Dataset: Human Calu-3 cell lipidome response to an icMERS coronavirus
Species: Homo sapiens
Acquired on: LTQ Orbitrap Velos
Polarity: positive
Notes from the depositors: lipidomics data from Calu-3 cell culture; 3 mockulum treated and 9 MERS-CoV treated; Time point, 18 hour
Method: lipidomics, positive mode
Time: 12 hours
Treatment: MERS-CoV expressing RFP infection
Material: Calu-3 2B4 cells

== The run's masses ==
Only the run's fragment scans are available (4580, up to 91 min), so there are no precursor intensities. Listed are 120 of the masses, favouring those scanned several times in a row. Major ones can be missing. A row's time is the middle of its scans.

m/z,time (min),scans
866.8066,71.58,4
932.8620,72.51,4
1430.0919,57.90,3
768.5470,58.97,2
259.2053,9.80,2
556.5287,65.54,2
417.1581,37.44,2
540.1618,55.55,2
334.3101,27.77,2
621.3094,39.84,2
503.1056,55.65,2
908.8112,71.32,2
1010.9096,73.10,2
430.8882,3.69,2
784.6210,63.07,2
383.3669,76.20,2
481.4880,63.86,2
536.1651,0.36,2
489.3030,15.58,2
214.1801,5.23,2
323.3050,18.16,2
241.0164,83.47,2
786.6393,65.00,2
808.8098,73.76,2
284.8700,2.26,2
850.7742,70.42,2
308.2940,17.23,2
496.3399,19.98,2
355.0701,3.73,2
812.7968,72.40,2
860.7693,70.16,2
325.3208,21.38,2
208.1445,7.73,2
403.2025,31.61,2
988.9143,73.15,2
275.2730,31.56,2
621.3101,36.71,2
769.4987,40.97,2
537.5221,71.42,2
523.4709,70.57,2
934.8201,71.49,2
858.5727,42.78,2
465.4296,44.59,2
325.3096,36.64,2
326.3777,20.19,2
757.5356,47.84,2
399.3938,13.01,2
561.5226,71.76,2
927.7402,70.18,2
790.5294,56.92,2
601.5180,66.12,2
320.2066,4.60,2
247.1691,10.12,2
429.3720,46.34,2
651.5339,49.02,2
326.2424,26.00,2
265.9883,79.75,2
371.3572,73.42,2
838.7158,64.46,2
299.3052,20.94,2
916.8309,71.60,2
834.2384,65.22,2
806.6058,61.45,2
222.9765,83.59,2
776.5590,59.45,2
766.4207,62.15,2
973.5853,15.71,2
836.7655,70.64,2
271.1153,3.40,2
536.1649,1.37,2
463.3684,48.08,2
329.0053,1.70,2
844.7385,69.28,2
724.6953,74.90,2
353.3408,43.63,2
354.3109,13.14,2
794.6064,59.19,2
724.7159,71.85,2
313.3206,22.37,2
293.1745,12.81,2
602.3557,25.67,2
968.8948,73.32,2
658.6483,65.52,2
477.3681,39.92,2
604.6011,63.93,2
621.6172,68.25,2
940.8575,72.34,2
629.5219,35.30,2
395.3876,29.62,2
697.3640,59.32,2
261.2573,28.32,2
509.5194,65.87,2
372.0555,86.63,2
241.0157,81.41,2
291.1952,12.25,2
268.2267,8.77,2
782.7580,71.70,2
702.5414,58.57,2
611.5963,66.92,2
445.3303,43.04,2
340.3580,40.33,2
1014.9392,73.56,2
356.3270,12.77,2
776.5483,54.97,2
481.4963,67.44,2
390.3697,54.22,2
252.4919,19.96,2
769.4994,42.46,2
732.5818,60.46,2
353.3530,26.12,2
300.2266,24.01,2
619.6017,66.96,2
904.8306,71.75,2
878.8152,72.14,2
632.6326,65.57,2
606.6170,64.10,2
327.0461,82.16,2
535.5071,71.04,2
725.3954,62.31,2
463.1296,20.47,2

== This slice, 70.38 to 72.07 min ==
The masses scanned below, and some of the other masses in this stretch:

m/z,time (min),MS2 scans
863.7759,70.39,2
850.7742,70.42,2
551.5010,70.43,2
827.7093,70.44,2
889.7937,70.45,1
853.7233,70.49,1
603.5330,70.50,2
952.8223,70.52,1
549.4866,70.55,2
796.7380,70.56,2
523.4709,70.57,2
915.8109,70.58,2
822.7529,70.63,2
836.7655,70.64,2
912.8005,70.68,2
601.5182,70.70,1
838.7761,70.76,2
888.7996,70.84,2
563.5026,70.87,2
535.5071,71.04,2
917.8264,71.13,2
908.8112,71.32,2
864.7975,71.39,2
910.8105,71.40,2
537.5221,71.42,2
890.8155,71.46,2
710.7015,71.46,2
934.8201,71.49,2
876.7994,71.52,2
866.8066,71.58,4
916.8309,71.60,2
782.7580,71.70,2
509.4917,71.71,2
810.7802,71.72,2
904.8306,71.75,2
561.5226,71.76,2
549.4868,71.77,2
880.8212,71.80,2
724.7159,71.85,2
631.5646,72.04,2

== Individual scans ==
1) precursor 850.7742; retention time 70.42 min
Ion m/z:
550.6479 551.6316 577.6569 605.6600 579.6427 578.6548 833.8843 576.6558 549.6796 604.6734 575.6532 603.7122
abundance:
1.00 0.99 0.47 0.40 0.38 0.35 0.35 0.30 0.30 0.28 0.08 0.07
Tentative composition C53H102NO6+. The selected precursor is its M+2 isotope peak.

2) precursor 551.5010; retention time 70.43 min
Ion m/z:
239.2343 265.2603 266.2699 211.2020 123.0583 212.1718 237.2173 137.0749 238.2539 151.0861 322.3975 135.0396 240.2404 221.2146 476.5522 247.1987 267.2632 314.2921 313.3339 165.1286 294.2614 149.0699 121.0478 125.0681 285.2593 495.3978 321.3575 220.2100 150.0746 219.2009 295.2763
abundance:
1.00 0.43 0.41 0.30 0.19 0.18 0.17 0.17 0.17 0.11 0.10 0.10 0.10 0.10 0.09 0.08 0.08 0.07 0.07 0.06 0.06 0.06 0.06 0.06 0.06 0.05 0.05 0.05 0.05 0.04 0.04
Tentative composition C35H67O4+. A better scan would help confirm this.

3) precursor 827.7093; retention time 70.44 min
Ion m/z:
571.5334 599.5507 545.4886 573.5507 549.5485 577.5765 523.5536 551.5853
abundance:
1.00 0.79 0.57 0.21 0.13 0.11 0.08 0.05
Composition C51H96NaO6+; not identified further. A better scan would help confirm this.

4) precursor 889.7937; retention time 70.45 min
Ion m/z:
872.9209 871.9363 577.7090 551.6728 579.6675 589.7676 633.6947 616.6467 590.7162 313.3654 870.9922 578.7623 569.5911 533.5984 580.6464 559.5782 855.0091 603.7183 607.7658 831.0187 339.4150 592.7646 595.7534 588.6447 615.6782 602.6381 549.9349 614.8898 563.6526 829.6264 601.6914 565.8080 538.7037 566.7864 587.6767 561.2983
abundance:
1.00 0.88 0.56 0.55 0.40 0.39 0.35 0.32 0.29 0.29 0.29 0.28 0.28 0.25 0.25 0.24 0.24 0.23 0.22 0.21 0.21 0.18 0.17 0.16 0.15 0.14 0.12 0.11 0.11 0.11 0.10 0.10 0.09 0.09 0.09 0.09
Tentative composition C55H105N2O6+. Another ion of the same compound would help confirm this.

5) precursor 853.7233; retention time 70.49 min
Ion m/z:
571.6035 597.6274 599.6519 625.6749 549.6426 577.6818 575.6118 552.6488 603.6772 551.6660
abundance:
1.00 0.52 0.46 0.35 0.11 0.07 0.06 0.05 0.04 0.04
Composition C53H98NaO6+; not identified further. A better scan would help confirm this.

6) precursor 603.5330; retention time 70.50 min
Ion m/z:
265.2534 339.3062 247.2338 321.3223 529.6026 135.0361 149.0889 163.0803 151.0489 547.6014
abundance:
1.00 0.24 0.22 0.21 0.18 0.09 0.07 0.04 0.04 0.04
Tentative composition C39H71O4+.
Fragment ions:
  265.2534 C18H33O+

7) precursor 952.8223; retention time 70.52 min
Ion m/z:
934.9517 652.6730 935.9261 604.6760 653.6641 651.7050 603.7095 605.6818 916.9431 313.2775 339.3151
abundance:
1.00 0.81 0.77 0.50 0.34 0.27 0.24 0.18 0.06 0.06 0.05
Tentative composition C61H108NO6+. The selected precursor is its M+2 isotope peak.

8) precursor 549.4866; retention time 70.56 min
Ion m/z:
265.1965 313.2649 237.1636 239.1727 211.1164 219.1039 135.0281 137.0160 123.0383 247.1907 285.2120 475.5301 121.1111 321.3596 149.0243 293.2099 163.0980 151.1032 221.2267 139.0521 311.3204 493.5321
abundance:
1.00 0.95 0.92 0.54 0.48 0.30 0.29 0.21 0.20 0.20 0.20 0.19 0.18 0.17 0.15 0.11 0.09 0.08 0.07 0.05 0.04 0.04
Tentative composition C35H65O4+. A better scan would help confirm this.

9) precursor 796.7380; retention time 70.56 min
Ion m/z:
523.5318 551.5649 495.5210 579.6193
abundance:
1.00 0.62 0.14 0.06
Composition C49H98NO6+; not identified further. A better scan would help confirm this.

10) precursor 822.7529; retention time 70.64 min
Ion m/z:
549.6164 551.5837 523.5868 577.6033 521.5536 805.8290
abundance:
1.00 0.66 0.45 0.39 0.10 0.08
Tentative composition C51H100NO6+. A better scan would help confirm this.

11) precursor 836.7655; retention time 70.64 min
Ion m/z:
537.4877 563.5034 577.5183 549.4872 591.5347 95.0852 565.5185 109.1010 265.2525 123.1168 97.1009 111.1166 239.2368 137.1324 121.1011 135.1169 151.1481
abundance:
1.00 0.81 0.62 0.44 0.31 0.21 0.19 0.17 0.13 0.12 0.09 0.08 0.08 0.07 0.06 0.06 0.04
[M+NH4]+ of TG 49:1, C52H98O6 (rule-based lipid annotation). Only the total of carbons and double bonds is known.
Fragment ions:
  95.0852 C7H11+
  97.1009 C7H13+
  109.1010 C8H13+
  111.1166 C8H15+
  121.1011 C9H13+
  123.1168 C9H15+
  135.1169 C10H15+
  137.1324 C10H17+
  151.1481 C11H19+
  239.2368 C16H31O+
  265.2525 C18H33O+
  537.4877 C34H65O4+
  549.4872 C35H65O4+
  563.5034 C36H67O4+
  565.5185 C36H69O4+
  577.5183 C37H69O4+
  591.5347 C38H71O4+

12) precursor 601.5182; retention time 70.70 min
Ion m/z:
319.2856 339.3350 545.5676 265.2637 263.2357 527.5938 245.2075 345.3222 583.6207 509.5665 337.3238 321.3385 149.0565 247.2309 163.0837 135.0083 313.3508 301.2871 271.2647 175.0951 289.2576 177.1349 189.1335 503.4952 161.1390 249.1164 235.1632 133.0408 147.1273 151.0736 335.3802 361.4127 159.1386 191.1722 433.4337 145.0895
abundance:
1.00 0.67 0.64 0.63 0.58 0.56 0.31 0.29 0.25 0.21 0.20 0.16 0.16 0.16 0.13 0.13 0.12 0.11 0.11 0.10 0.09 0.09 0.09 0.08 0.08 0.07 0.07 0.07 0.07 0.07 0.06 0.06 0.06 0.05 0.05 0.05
Tentative composition C39H69O4+. Some main peaks are unassigned, so the spectrum may be mixed.

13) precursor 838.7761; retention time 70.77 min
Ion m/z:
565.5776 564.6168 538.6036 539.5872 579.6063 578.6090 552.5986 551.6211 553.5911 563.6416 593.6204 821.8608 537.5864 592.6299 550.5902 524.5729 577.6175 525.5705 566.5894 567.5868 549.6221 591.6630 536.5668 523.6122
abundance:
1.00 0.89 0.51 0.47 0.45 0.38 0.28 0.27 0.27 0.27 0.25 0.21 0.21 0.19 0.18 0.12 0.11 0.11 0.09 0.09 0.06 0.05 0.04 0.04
Tentative composition C52H102NO6+. The selected precursor is its M+2 isotope peak.

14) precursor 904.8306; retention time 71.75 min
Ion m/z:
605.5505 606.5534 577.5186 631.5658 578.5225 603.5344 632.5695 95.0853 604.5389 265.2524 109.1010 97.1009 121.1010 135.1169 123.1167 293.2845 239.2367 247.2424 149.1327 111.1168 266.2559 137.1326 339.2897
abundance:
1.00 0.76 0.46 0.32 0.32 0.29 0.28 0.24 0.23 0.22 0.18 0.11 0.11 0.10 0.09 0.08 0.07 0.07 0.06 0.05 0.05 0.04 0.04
Level 3: TG 54:2 | C57H106O6 | [M+NH4]+. Sum composition; the individual chains are not resolved.
Fragment ions:
  95.0853 C7H11+
  97.1009 C7H13+
  109.1010 C8H13+
  111.1168 C8H15+
  121.1010 C9H13+
  123.1167 C9H15+
  135.1169 C10H15+
  137.1326 C10H17+
  149.1327 C11H17+
  239.2367 C16H31O+
  247.2424 C18H31+
  265.2524 C18H33O+
  293.2845 C20H37O+
  339.2897 C21H39O3+
  577.5186 C37H69O4+
  603.5344 C39H71O4+
  605.5505 C39H73O4+
  631.5658 C41H75O4+

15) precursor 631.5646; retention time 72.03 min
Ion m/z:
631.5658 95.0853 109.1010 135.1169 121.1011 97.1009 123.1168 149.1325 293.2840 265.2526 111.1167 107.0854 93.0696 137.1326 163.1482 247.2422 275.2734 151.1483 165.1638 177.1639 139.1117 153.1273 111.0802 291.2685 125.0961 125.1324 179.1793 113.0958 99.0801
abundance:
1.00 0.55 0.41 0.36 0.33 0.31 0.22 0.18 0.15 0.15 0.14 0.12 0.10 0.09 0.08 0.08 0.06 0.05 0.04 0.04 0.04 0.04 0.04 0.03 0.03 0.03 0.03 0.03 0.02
Composition C41H75O4+; not identified further. Class: Glycerolipids.
Fragment ions:
  93.0696 C7H9+
  95.0853 C7H11+
  97.1009 C7H13+
  99.0801 C6H11O+
  107.0854 C8H11+
  109.1010 C8H13+
  111.0802 C7H11O+
  111.1167 C8H15+
  113.0958 C7H13O+
  121.1011 C9H13+
  123.1168 C9H15+
  125.0961 C8H13O+
  125.1324 C9H17+
  135.1169 C10H15+
  137.1326 C10H17+
  139.1117 C9H15O+
  149.1325 C11H17+
  151.1483 C11H19+
  153.1273 C10H17O+
  163.1482 C12H19+
  165.1638 C12H21+
  177.1639 C13H21+
  179.1793 C13H23+
  247.2422 C18H31+
  265.2526 C18H33O+
  275.2734 C20H35+
  291.2685 C20H35O+
  293.2840 C20H37O+
  631.5658 precursor

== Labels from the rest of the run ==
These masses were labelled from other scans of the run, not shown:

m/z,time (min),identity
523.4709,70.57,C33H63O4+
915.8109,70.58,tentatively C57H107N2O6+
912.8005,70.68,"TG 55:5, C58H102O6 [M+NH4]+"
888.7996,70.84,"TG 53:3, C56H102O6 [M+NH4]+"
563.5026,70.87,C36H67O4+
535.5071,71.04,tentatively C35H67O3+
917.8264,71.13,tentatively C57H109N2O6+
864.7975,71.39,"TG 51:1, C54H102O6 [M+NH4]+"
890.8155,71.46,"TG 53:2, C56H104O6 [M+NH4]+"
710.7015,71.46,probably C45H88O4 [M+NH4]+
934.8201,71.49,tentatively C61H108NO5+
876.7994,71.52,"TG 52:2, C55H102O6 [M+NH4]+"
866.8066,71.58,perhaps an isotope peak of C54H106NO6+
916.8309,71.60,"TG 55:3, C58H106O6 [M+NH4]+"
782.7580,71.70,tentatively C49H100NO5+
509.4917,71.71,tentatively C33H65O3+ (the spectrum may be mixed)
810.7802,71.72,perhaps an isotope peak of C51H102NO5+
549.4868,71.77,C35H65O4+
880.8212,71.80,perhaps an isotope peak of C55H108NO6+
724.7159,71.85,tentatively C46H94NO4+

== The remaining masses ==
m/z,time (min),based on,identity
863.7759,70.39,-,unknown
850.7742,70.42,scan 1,perhaps an isotope peak of C53H102NO6+
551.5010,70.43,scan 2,tentatively C35H67O4+
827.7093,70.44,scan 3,probably C51H96NaO6+
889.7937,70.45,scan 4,tentatively C55H105N2O6+
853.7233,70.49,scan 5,probably C53H98NaO6+
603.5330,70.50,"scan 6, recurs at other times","tentatively C39H71O4+ (perhaps background, or a peak's tail)"
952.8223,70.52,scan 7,perhaps an isotope peak of C61H108NO6+
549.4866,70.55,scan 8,tentatively C35H65O4+
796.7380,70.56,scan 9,probably C49H98NO6+
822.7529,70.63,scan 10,tentatively C51H100NO6+
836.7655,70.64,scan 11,"TG 49:1, C52H98O6 [M+NH4]+"
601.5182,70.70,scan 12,tentatively C39H69O4+ (the spectrum may be mixed)
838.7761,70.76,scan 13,perhaps an isotope peak of C52H102NO6+
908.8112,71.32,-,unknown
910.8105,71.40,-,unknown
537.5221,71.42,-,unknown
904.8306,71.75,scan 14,"TG 54:2, C57H106O6 [M+NH4]+"
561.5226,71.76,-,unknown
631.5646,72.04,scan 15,C41H75O4+